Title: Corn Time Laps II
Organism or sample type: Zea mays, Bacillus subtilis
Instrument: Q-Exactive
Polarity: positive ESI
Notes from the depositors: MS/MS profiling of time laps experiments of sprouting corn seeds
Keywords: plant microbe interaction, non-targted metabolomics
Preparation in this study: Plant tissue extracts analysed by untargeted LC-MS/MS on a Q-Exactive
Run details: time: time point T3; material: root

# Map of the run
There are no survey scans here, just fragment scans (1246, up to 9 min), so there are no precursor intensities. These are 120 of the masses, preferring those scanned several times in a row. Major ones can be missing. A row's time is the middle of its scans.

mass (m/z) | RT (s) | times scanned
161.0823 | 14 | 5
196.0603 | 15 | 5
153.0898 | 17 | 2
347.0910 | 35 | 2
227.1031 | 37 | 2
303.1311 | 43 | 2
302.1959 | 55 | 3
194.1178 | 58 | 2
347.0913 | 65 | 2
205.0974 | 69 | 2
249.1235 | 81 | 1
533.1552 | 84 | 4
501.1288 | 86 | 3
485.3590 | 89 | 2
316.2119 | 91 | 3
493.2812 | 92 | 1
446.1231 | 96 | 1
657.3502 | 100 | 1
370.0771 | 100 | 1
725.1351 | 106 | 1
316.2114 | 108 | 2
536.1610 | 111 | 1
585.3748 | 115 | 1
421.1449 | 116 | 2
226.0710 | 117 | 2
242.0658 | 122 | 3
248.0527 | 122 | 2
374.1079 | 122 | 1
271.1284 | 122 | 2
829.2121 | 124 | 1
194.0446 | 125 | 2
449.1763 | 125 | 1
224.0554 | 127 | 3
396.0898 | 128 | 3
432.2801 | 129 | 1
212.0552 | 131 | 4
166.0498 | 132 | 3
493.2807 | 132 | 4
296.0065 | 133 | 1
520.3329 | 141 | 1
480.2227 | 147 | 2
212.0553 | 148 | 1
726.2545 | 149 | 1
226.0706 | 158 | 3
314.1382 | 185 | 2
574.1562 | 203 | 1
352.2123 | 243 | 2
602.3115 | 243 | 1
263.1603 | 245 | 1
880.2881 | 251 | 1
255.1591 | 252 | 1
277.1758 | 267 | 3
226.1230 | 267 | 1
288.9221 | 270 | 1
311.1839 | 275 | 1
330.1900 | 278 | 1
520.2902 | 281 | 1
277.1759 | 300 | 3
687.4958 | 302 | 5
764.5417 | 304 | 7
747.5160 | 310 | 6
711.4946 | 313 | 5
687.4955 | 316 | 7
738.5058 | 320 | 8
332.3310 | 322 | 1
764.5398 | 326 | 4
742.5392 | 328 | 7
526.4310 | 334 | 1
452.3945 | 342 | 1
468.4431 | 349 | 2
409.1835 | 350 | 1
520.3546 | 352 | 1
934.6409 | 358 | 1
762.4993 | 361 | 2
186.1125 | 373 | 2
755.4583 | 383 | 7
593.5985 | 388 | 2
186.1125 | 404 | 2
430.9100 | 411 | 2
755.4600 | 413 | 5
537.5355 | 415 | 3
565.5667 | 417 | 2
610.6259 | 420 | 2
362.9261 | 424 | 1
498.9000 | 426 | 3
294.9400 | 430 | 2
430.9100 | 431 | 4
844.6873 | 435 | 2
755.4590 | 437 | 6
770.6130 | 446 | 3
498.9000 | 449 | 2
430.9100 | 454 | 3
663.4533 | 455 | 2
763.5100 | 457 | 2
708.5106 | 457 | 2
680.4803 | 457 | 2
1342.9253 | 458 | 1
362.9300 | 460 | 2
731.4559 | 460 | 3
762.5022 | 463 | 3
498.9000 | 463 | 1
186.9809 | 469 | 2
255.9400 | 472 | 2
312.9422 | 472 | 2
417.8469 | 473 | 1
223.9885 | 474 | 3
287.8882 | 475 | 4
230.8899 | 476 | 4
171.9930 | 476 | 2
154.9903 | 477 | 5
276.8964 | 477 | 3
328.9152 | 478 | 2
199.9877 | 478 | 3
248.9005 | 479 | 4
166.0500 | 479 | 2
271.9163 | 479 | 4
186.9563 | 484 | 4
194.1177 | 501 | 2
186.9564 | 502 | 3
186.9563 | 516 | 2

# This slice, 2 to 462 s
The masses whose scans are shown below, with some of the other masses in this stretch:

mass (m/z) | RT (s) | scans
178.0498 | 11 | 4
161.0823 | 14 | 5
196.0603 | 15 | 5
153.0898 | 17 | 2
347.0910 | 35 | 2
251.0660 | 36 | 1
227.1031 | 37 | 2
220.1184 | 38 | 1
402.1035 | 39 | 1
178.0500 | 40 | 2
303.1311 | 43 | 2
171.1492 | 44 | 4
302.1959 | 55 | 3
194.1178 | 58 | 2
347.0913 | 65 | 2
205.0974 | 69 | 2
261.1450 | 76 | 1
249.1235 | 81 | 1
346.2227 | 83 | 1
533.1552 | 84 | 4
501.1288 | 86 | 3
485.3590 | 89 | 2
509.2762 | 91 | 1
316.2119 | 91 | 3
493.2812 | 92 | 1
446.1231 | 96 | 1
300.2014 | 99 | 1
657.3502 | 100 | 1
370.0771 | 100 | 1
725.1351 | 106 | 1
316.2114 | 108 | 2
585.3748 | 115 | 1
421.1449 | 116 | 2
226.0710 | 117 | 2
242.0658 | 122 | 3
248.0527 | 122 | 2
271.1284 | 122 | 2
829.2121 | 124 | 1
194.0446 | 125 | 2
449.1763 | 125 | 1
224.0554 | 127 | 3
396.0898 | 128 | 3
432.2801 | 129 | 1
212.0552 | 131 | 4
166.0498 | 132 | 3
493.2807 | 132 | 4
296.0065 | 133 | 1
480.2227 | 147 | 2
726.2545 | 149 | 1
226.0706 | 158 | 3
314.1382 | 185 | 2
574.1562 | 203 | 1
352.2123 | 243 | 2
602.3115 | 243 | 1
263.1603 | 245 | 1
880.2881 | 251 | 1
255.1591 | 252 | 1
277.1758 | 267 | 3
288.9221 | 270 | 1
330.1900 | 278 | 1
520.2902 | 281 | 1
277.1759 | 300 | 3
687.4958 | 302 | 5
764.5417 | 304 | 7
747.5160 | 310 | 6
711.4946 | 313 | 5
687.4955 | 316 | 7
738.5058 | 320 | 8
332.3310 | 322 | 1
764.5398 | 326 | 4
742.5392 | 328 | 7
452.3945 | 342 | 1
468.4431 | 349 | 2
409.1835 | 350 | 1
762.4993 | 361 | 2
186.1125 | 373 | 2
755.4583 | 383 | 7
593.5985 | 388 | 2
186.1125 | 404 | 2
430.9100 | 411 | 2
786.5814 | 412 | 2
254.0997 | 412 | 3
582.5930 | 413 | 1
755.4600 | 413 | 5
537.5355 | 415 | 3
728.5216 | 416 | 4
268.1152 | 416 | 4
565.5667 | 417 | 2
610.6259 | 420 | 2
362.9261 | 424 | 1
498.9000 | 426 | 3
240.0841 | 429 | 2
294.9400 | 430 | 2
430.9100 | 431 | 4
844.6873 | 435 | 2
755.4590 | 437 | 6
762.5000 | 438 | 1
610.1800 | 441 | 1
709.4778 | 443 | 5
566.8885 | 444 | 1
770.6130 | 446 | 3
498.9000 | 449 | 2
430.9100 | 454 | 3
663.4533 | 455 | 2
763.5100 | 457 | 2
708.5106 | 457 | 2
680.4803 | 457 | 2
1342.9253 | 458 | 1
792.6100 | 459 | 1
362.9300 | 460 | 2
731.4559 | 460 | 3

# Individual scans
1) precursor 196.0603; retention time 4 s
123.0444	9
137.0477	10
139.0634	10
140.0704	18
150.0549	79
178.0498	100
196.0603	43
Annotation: Ion C9H10NO4+, likely [M+H]+ of C9H9NO4; structure open.
Peak formulas, by exact mass: 196.0603: C9H10NO4+ precursor; 178.0498: C9H8NO3+; 150.0549: C8H8NO2+; 140.0704: C7H10NO2+; 139.0634: C7H9NO2+•; 137.0477: C7H7NO2+•; 123.0444: C7H7O2+
Ranked candidates for C9H9NO4 [M+H]+: 2-Hydroxy-7-methoxy-2H-1,4-benzoxazin-3(4H)-one, COc1ccc2c(c1)OC(O)C(=O)N2: 55%; other: 45%

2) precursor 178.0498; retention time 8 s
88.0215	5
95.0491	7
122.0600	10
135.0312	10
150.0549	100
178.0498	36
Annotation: Ion formula C9H8NO3+; adduct and structure open.
Peak formulas, by exact mass: 178.0498: C9H8NO3+ precursor; 150.0549: C8H8NO2+; 122.0600: C7H8NO+; 95.0491: C6H7O+

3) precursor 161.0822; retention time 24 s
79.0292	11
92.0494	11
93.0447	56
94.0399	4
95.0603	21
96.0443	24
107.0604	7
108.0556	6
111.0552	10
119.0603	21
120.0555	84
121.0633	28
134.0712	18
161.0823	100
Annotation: Ion formula C8H9N4+; adduct and structure open.
Peak formulas, by exact mass: 161.0823: C8H9N4+ precursor; 134.0712: C7H8N3+; 121.0633: C6H7N3+•; 120.0555: C6H6N3+; 119.0603: C7H7N2+; 108.0556: C5H6N3+; 107.0604: C6H7N2+; 95.0603: C5H7N2+; 94.0399: C4H4N3+; 93.0447: C5H5N2+; 92.0494: C6H6N+; 79.0292: C4H3N2+

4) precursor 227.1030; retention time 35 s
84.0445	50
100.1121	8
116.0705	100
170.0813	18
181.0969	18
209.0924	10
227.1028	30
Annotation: Ion formula C10H15N2O4+; adduct and structure open. Class: Carboxylic acids and derivatives. May be an in-source fragment.
Peak formulas, by exact mass: 227.1028: C10H15N2O4+ precursor; 209.0924: C10H13N2O3+; 181.0969: C9H13N2O2+; 170.0813: C8H12NO3+; 116.0705: C5H10NO2+; 84.0445: C4H6NO+

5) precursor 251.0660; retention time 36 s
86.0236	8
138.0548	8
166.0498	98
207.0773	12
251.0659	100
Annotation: Best ion formula, uncertain: C11H11N2O5+. May be an in-source fragment.
Peak formulas, by exact mass: 251.0659: C11H11N2O5+ precursor; 207.0773: C10H11N2O3+; 166.0498: C8H8NO3+; 138.0548: C7H8NO2+; 86.0236: C3H4NO2+

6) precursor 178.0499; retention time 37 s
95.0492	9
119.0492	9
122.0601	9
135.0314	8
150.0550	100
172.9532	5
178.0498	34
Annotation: Ion formula C9H8NO3+; adduct and structure open.
Peak formulas, by exact mass: 178.0498: C9H8NO3+ precursor; 150.0550: C8H8NO2+; 122.0601: C7H8NO+; 119.0492: C8H7O+; 95.0492: C6H7O+

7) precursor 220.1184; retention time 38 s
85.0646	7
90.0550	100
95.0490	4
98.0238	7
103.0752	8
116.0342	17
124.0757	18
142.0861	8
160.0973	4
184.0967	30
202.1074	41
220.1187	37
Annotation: [M+H]+, C9H17NO5, CC(C)(CO)C(O)C(=O)NCCC(=O)O, pantothenic acid [level 2]. Belongs to Organic oxygen compounds > Organooxygen compounds.
Peak formulas, by exact mass: 220.1187: C9H18NO5+ precursor; 202.1074: C9H16NO4+; 184.0967: C9H14NO3+; 160.0973: C7H14NO3+ from *CNC(=O)C(O)C(C)(C)CO; 142.0861: C7H12NO2+; 124.0757: C7H10NO+; 116.0342: C4H6NO3+ from *C(=O)NCCC(=O)O; 103.0752: C5H11O2+ from *C(O)C(C)(C)CO; 98.0238: C4H4NO2+; 95.0490: C6H7O+; 90.0550: C3H8NO2+; 85.0646: C5H9O+

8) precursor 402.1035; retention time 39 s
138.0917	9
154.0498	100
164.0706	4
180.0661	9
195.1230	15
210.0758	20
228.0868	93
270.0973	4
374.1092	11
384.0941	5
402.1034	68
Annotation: Level 4: C16H20NO11+.
Peak formulas, by exact mass: 402.1034: C16H20NO11+ precursor; 384.0941: C16H18NO10+; 374.1092: C15H20NO10+; 270.0973: C12H16NO6+; 228.0868: C10H14NO5+; 210.0758: C10H12NO4+; 180.0661: C9H10NO3+; 164.0706: C9H10NO2+; 154.0498: C7H8NO3+; 138.0917: C8H12NO+

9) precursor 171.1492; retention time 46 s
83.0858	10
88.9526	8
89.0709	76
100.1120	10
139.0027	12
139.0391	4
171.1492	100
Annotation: Ion C9H19N2O+, likely [M+H]+ of C9H18N2O; structure open.
Peak formulas, by exact mass: 171.1492: C9H19N2O+ precursor; 100.1120: C6H14N+; 89.0709: C3H9N2O+; 83.0858: C6H11+
Ranked candidates for C9H18N2O [M+H]+: 2-amino-N-cyclohexylpropanamide, CC(N)C(=O)NC1CCCCC1: 4%; 2-(methylamino)-N-(1-methylcyclopentyl)acetamide, CNCC(=O)NC1(C)CCCC1: 4%; 1-Cyclohexyl-3-ethylurea, CCNC(=O)NC1CCCCC1: 4%; other: 88%

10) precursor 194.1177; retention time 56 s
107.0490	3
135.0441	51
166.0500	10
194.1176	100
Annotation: Ion formula C11H16NO2+; adduct and structure open.
Peak formulas, by exact mass: 194.1176: C11H16NO2+ precursor; 135.0441: C8H7O2+; 107.0490: C7H7O+

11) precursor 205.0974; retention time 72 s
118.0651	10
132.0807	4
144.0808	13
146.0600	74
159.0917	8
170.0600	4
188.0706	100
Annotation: Level 2: Tryptophan | C11H12N2O2 | [M+H]+ | NC(Cc1c[nH]c2ccccc12)C(=O)O Could also be O=C(O)CNCc1c[nH]c2ccccc12. (Indoles and derivatives).
Peak formulas, by exact mass: 188.0706: C11H10NO2+; 170.0600: C11H8NO+; 159.0917: C10H11N2+; 146.0600: C9H8NO+; 144.0808: C10H10N+; 132.0807: C9H10N+; 118.0651: C8H8N+

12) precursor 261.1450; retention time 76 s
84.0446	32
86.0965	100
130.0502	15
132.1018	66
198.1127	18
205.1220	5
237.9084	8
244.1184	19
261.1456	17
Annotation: C11H20N2O5, seen as [M+H]+. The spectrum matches gamma-Glutamylleucine, CC(C)CC(NC(=O)CCC(N)C(=O)O)C(=O)O (MSI level 2). Isomers are not excluded.
Peak formulas, by exact mass: 261.1456: C11H21N2O5+ precursor; 244.1184: C11H18NO5+; 198.1127: C10H16NO3+; 132.1018: C6H14NO2+; 130.0502: C5H8NO3+; 86.0965: C5H12N+; 84.0446: C4H6NO+

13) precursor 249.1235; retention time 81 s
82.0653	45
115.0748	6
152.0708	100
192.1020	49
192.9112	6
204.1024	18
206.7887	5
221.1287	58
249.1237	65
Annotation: Ion C13H17N2O3+, likely [M+H]+ of C13H16N2O3; structure open.
Peak formulas, by exact mass: 249.1237: C13H17N2O3+ precursor; 221.1287: C12H17N2O2+; 204.1024: C12H14NO2+; 192.1020: C11H14NO2+; 152.0708: C8H10NO2+; 115.0748: C6H11O2+; 82.0653: C5H8N+

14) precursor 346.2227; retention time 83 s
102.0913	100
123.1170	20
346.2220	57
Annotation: Ion C17H32NO6+, likely [M+H]+ of C17H31NO6; structure open.
Peak formulas, by exact mass: 346.2220: C17H32NO6+ precursor; 123.1170: C9H15+; 102.0913: C5H12NO+
Ranked candidates for C17H31NO6 [M+H]+: CC1(C)CC(OC(=O)CCC(=O)OCCO)CC(C)(C)N1CCO (in silico): 16%; CC1(C)CC(OCCOC(=O)CCC(=O)O)CC(C)(C)N1CCO (in silico): 5%; other: 79%

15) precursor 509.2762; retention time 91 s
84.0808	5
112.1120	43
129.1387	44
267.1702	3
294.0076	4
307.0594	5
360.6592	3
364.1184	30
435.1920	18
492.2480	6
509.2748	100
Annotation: Ion C28H37N4O5+, likely [M+H]+ of C28H36N4O5; structure open.
Peak formulas, by exact mass: 509.2748: C28H37N4O5+ precursor; 492.2480: C28H34N3O5+; 435.1920: C25H27N2O5+; 364.1184: C21H18NO5+; 307.0594: C18H11O5+; 267.1702: C14H23N2O3+; 129.1387: C7H17N2+; 112.1120: C7H14N+; 84.0808: C5H10N+

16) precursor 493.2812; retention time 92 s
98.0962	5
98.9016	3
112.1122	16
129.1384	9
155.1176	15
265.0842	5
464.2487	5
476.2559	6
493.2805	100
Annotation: Ion C28H37N4O4+, likely [M+H]+ of C28H36N4O4; structure open.
Peak formulas, by exact mass: 493.2805: C28H37N4O4+ precursor; 476.2559: C28H34N3O4+; 265.0842: C15H11N3O2+•; 155.1176: C8H15N2O+; 129.1384: C7H17N2+; 112.1122: C7H14N+; 98.0962: C6H12N+
Ranked candidates for C28H36N4O4 [M+H]+: O=C1C2c3cc(ccc3OC2c2ccc(O)cc2)C2CC(O)=NCCCN1CCCCNCCCN2: 27%; O=C1CC2NCCCNCCCCN(CCCN1)C(=O)C=Cc1ccc(O)c(c1)Oc1ccc2cc1: 10%; O=C1CC2NCCCNCCCCN(CCCN1)C(=O)C1c3c(cccc32)OC1c1ccc(O)cc1: 6%; other: 57%

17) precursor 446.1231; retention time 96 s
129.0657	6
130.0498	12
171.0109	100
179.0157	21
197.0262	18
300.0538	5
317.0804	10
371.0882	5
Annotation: Ion C17H24N3O9S+, likely [M+H]+ of C17H23N3O9S; structure open. Class: Carboxylic acids and derivatives.
Peak formulas, by exact mass: 317.0804: C12H17N2O6S+; 300.0538: C12H14NO6S+; 197.0262: C9H9O3S+; 179.0157: C9H7O2S+; 171.0109: C7H7O3S+; 130.0498: C5H8NO3+; 129.0657: C5H9N2O2+
Ranked candidates for C17H23N3O9S [M+H]+: COc1cc(O)cc(SCC(NC(=O)CCC(N)C(=O)O)C(=O)NCC(=O)O)c1O: 7%; Cc1c(O)cc(O)c(O)c1SCC(NC(=O)CCC(N)C(=O)O)C(=O)NCC(=O)O (in silico): 4%; Cc1cc(O)c(O)c(O)c1SCC(NC(=O)CCC(N)C(=O)O)C(=O)NCC(=O)O (in silico): 4%; Cc1c(SCC(NC(=O)CCC(N)C(=O)O)C(=O)NCC(=O)O)cc(O)c(O)c1O (in silico): 3%; other: 82%

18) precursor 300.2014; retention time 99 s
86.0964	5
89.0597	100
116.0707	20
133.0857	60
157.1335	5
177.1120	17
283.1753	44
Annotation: Ion formula C12H30NO7+; adduct and structure open. Class: Organooxygen compounds.
Peak formulas, by exact mass: 283.1753: C12H27O7+; 133.0857: C6H13O3+; 89.0597: C4H9O2+

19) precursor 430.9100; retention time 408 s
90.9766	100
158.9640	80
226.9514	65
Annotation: Reads as salt cluster ion.

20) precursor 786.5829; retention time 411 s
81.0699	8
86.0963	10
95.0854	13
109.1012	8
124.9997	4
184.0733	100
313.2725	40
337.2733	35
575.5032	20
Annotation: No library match. Formula: undetermined. By mass alone: 109.1012 C8H13+, 95.0854 C7H11+, 86.0963 C5H12N+, 81.0699 C6H9+.

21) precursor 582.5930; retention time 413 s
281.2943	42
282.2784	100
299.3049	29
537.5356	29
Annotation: [M+NH4]+ of C36H72N2O2; a weak lead is N-[2-(hexadecanoylamino)ethyl]octadecanamide, CCCCCCCCCCCCCCCCCC(=O)NCCNC(=O)CCCCCCCCCCCCCCC or something close to it.
Peak formulas, by exact mass: 537.5356: C34H69N2O2+; 299.3049: C18H39N2O+; 282.2784: C18H36NO+; 281.2943: C18H37N2+

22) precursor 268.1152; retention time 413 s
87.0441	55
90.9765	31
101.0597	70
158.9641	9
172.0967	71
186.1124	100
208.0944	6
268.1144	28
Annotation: Ion C11H19NNaO5+, likely [M+Na]+ of C11H19NO5; structure open. Class: Carboxylic acids and derivatives. This ion alone may not settle the call.
Peak formulas, by exact mass: 268.1144: C11H19NNaO5+ precursor; 208.0944: C9H15NNaO3+; 186.1124: C9H16NO3+; 172.0967: C8H14NO3+; 101.0597: C5H9O2+; 87.0441: C4H7O2+

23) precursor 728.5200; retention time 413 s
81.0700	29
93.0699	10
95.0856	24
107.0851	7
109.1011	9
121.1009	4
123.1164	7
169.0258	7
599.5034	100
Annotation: [M+NH4]+ of C40H71O8P; probably CCCCCC=CCC=CCCCCCCCC(=O)OCC(COP(=O)(O)OC)OC(=O)CCCCCCCC=CCC=CCCCCC or a near isomer. Class: Glycerophospholipids.
Peak formulas, by exact mass: 599.5034: C39H67O4+; 169.0258: C4H10O5P+; 123.1164: C9H15+; 121.1009: C9H13+; 109.1011: C8H13+; 107.0851: C8H11+; 95.0856: C7H11+; 93.0699: C7H9+; 81.0700: C6H9+

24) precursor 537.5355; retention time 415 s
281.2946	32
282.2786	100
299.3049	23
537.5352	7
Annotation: [M+H]+ of C34H68N2O2; probably N-[2-(hexadecanoylamino)ethyl]hexadecanamide, CCCCCCCCCCCCCCCC(=O)NCCNC(=O)CCCCCCCCCCCCCCC or a near isomer. Class: Fatty Acyls.
Peak formulas, by exact mass: 537.5352: C34H69N2O2+ precursor; 299.3049: C18H39N2O+; 282.2786: C18H36NO+; 281.2946: C18H37N2+

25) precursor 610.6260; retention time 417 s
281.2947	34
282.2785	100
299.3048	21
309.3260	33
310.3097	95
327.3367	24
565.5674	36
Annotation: Best ion formula, uncertain: C38H80N3O2+. This ion alone may not settle the call.
Peak formulas, by exact mass: 565.5674: C36H73N2O2+; 327.3367: C20H43N2O+; 310.3097: C20H40NO+; 309.3260: C20H41N2+; 299.3048: C18H39N2O+; 282.2785: C18H36NO+; 281.2947: C18H37N2+

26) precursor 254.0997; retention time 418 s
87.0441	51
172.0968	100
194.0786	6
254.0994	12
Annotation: [M+Na]+ of C10H17NO5; best candidate, uncertain: 2-[acetyl(2-acetyloxyethyl)amino]ethyl acetate, CC(=O)OCCN(CCOC(C)=O)C(C)=O.
Peak formulas, by exact mass: 254.0994: C10H17NNaO5+ precursor; 194.0786: C8H13NNaO3+; 172.0968: C8H14NO3+; 87.0441: C4H7O2+
Ranked candidates for C10H17NO5 [M+Na]+: 2-[acetyl(2-acetyloxyethyl)amino]ethyl acetate, CC(=O)OCCN(CCOC(C)=O)C(C)=O: 65%; other: 35%

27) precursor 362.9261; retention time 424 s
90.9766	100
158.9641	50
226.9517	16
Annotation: Reads as salt cluster ion.

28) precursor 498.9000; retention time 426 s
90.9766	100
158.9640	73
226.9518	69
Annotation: Reads as salt cluster ion.

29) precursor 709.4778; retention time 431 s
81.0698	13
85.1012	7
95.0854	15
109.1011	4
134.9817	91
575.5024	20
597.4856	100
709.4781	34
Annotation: Ion C38H71NaO8P+, likely [M+Na]+ of C38H71O8P; structure open. Class: Glycerophospholipids.
Peak formulas, by exact mass: 709.4781: C38H71NaO8P+ precursor; 134.9817: CH5NaO4P+; 109.1011: C8H13+; 95.0854: C7H11+; 85.1012: C6H13+; 81.0698: C6H9+

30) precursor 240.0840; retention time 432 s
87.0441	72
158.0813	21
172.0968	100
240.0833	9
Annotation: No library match. Ranked ion formulas (unconfirmed): C9H15NNaO5+ 0.22. By mass alone: 158.0813 C7H12NO3+, 87.0441 C4H7O2+.

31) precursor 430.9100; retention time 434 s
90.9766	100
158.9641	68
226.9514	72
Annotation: Reads as salt cluster ion.

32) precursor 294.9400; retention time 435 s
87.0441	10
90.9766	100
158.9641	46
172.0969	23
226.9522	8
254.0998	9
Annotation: Reads as salt cluster ion.

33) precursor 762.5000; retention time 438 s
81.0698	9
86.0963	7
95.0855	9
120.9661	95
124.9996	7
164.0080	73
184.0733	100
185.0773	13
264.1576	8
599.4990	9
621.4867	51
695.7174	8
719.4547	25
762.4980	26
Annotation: Best ion formula, uncertain: C41H74NNaO8P+. Class: Glycerophospholipids.
Peak formulas, by exact mass: 762.4980: C41H74NNaO8P+ precursor; 599.4990: C37H68NaO4+; 264.1576: C13H23NNaO3+; 164.0080: C2H8NNaO4P+; 95.0855: C7H11+; 86.0963: C5H12N+; 81.0698: C6H9+

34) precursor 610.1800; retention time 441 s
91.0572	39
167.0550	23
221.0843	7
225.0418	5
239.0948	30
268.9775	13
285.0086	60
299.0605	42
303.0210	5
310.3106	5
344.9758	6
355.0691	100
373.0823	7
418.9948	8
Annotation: Reads as siloxane background ion.

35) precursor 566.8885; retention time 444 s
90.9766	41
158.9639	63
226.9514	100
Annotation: Reads as salt cluster ion.

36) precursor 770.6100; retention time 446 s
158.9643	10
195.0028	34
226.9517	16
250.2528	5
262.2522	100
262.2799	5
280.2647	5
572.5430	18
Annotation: Ion C44H84NO9+, likely [M+H]+ of C44H83NO9; structure open. A better scan would help confirm this.
Peak formulas, by exact mass: 280.2647: C18H34NO+; 262.2522: C18H32N+; 250.2528: C17H32N+

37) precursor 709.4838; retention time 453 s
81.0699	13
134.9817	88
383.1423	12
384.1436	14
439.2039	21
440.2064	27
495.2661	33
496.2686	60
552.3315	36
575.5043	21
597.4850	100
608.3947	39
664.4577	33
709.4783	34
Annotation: Best ion formula, uncertain: C40H70O8P+. A better scan would help confirm this. Much of the strong signal is not assigned to this ion.

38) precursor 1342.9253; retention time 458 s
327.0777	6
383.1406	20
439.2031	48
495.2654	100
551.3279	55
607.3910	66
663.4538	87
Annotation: Best ion formula, uncertain: C84H130NO8P2+. This ion alone may not settle the call. Much of the strong signal is not assigned to this ion.

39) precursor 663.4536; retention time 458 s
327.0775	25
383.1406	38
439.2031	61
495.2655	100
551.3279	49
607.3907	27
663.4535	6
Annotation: [M+H]+, C42H63O4P, CC(C)(C)c1ccc(OP(=O)(Oc2ccc(C(C)(C)C)cc2C(C)(C)C)Oc2ccc(C(C)(C)C)cc2C(C)(C)C)c(C(C)(C)C)c1, Tris(2,4-di-tert-butylphenyl)phosphate [level 2] Stereochemistry is not determined.
Peak formulas, by exact mass: 663.4535: C42H64O4P+ precursor; 607.3907: C38H56O4P+; 551.3279: C34H48O4P+; 495.2655: C30H40O4P+; 439.2031: C26H32O4P+; 383.1406: C22H24O4P+

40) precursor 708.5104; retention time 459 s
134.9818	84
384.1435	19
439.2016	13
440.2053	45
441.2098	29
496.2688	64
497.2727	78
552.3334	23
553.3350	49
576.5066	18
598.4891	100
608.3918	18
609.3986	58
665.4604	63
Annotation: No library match. Formula: undetermined.

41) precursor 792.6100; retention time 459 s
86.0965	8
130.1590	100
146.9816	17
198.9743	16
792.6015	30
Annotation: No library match. Formula: undetermined. By mass alone: 130.1590 C8H20N+, 86.0965 C5H12N+.

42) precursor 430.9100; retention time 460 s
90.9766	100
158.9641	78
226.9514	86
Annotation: Reads as salt cluster ion.

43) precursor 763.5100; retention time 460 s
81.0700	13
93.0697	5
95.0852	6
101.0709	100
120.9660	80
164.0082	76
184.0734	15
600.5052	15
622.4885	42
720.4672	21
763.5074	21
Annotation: Best ion formula, uncertain: C41H74NNaO8P+. The selected precursor is its M+1 isotope peak.

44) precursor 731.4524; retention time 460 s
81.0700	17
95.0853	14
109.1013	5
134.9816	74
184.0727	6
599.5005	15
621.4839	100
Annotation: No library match. Formula: undetermined. By mass alone: 95.0853 C7H11+, 81.0700 C6H9+.

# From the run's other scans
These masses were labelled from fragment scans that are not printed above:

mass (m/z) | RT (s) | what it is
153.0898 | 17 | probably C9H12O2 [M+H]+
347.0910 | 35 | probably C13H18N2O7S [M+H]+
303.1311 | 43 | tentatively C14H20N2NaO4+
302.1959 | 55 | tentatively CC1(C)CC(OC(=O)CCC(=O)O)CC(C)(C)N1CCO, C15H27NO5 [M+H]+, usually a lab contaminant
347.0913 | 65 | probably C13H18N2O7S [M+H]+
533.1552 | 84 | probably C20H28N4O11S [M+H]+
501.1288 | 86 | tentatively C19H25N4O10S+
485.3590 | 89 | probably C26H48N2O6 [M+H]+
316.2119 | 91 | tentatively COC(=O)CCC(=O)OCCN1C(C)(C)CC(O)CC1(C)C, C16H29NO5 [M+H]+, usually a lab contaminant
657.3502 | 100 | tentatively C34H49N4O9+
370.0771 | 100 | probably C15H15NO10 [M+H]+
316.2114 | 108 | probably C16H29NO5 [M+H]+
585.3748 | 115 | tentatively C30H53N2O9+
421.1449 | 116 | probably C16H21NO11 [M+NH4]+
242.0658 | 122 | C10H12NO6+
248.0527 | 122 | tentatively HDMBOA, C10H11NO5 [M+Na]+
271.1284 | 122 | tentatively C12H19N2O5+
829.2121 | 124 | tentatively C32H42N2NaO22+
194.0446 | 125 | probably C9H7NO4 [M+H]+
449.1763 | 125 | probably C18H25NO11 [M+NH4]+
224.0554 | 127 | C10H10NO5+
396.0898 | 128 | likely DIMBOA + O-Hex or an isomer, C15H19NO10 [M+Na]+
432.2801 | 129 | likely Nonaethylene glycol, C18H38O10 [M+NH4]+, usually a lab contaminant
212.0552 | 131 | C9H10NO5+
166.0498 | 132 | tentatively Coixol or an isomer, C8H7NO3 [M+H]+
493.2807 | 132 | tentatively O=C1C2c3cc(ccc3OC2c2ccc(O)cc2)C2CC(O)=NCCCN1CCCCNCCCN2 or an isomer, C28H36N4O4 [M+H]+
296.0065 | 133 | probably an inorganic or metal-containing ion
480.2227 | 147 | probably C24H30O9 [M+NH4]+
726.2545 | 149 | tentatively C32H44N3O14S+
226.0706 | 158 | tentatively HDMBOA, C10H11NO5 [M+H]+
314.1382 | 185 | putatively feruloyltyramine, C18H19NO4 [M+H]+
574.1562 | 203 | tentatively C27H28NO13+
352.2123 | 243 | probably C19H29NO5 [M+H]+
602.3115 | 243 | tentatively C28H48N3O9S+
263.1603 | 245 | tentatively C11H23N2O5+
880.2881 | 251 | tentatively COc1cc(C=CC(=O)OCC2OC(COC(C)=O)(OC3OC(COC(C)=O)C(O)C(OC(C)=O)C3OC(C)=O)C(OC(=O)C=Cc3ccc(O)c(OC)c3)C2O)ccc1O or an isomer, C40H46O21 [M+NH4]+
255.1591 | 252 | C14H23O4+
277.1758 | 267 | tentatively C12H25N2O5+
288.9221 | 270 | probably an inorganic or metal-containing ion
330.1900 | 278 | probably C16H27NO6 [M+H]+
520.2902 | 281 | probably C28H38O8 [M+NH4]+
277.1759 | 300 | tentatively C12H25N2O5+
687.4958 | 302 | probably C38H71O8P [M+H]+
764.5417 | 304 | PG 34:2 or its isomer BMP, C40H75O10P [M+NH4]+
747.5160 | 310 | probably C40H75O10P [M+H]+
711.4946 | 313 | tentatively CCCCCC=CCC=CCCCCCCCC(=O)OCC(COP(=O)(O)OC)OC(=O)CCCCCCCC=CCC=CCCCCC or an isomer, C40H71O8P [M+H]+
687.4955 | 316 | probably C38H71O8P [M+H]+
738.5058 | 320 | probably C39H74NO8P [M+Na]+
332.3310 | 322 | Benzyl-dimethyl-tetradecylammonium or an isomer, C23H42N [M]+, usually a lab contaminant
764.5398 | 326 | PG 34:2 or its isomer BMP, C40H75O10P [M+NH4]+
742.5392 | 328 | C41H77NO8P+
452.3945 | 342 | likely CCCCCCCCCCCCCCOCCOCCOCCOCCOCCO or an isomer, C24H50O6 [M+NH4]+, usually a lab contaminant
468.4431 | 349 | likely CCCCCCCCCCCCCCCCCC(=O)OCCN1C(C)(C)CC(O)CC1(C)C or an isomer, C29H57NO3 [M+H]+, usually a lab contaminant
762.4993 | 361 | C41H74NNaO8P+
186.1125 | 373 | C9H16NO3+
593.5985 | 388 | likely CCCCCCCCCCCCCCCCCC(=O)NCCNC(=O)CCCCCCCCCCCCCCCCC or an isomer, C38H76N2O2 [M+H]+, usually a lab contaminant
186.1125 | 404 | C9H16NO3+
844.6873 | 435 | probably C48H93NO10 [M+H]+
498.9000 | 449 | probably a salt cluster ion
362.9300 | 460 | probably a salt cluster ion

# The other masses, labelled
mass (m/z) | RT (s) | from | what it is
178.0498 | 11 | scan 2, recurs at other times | C9H8NO3+ (perhaps background, or a peak's tail)
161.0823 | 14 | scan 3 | C8H9N4+
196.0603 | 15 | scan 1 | probably C9H9NO4 [M+H]+
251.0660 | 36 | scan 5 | tentatively C11H11N2O5+
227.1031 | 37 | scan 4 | C10H15N2O4+
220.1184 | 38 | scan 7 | putatively pantothenic acid, C9H17NO5 [M+H]+
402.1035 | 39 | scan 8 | C16H20NO11+
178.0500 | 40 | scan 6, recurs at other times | C9H8NO3+ (perhaps background, or a peak's tail)
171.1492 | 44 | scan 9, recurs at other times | probably C9H18N2O [M+H]+ (perhaps background, or a peak's tail)
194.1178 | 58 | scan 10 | C11H16NO2+
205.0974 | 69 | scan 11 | putatively Tryptophan or an isomer, C11H12N2O2 [M+H]+
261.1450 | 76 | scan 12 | putatively gamma-Glutamylleucine or an isomer, C11H20N2O5 [M+H]+
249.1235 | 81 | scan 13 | probably C13H16N2O3 [M+H]+
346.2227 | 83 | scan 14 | probably C17H31NO6 [M+H]+
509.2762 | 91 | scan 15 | probably C28H36N4O5 [M+H]+
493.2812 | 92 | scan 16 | probably C28H36N4O4 [M+H]+
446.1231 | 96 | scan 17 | probably C17H23N3O9S [M+H]+
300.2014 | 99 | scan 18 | C12H30NO7+
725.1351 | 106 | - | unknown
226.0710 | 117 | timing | probably [M+H]+ of the molecule that gives 248.0527 (tentatively HDMBOA)
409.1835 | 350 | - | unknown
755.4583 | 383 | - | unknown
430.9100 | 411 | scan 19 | probably a salt cluster ion
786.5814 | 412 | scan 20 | unknown
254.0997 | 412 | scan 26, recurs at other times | tentatively 2-[acetyl(2-acetyloxyethyl)amino]ethyl acetate, C10H17NO5 [M+Na]+, usually a lab contaminant (perhaps background, or a peak's tail)
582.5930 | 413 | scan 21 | tentatively N-[2-(hexadecanoylamino)ethyl]octadecanamide or an isomer, C36H72N2O2 [M+NH4]+, usually a lab contaminant
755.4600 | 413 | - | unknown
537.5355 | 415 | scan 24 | likely N-[2-(hexadecanoylamino)ethyl]hexadecanamide or an isomer, C34H68N2O2 [M+H]+, usually a lab contaminant
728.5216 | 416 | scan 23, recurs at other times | likely CCCCCC=CCC=CCCCCCCCC(=O)OCC(COP(=O)(O)OC)OC(=O)CCCCCCCC=CCC=CCCCCC or an isomer, C40H71O8P [M+NH4]+ (perhaps background, or a peak's tail)
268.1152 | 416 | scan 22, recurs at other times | probably C11H19NO5 [M+Na]+ (perhaps background, or a peak's tail)
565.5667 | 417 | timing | probably [M+H]+ of the molecule that gives 582.5930 (tentatively N-[2-(hexadecanoylamino)ethyl]octadecanamide or an isomer), usually a lab contaminant
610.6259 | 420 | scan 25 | tentatively C38H80N3O2+
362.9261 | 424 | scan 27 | probably a salt cluster ion
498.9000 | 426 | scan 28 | probably a salt cluster ion
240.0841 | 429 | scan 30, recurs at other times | unknown (perhaps background, or a peak's tail)
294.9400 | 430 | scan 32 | probably a salt cluster ion
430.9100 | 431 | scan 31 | probably a salt cluster ion
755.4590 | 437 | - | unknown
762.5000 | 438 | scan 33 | tentatively C41H74NNaO8P+
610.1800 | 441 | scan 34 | probably a siloxane background ion
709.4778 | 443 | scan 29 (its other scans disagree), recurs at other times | probably C38H71O8P [M+Na]+ (perhaps background, or a peak's tail)
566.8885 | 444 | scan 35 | probably a salt cluster ion
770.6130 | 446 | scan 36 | probably C44H83NO9 [M+H]+
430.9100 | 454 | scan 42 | probably a salt cluster ion
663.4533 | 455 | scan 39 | putatively Tris(2,4-di-tert-butylphenyl)phosphate, C42H63O4P [M+H]+, usually a lab contaminant
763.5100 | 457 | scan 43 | perhaps an isotope peak of C41H74NNaO8P+
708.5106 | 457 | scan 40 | unknown
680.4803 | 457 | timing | probably [M+NH4]+ of the molecule that gives 663.4533 (putatively Tris(2,4-di-tert-butylphenyl)phosphate), usually a lab contaminant
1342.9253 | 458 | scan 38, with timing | probably [2M+NH4]+ of the molecule that gives 663.4533 (putatively Tris(2,4-di-tert-butylphenyl)phosphate), usually a lab contaminant
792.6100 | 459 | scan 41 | unknown
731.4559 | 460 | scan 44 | unknown

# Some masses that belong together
- At 122 s, 2 masses probably come from one molecule, tentatively HDMBOA (C10H11NO5): 248.0527 [M+Na]+ and 226.0710 [M+H]+.
- At 413 s, 2 masses probably come from one molecule, tentatively N-[2-(hexadecanoylamino)ethyl]octadecanamide or an isomer (C36H72N2O2), usually a lab contaminant: 582.5930 [M+NH4]+ and 565.5667 [M+H]+.
- At 455 s, 3 masses probably come from one molecule, putatively Tris(2,4-di-tert-butylphenyl)phosphate (C42H63O4P), usually a lab contaminant: 663.4533 [M+H]+, 680.4803 [M+NH4]+ and 1342.9253 [2M+NH4]+.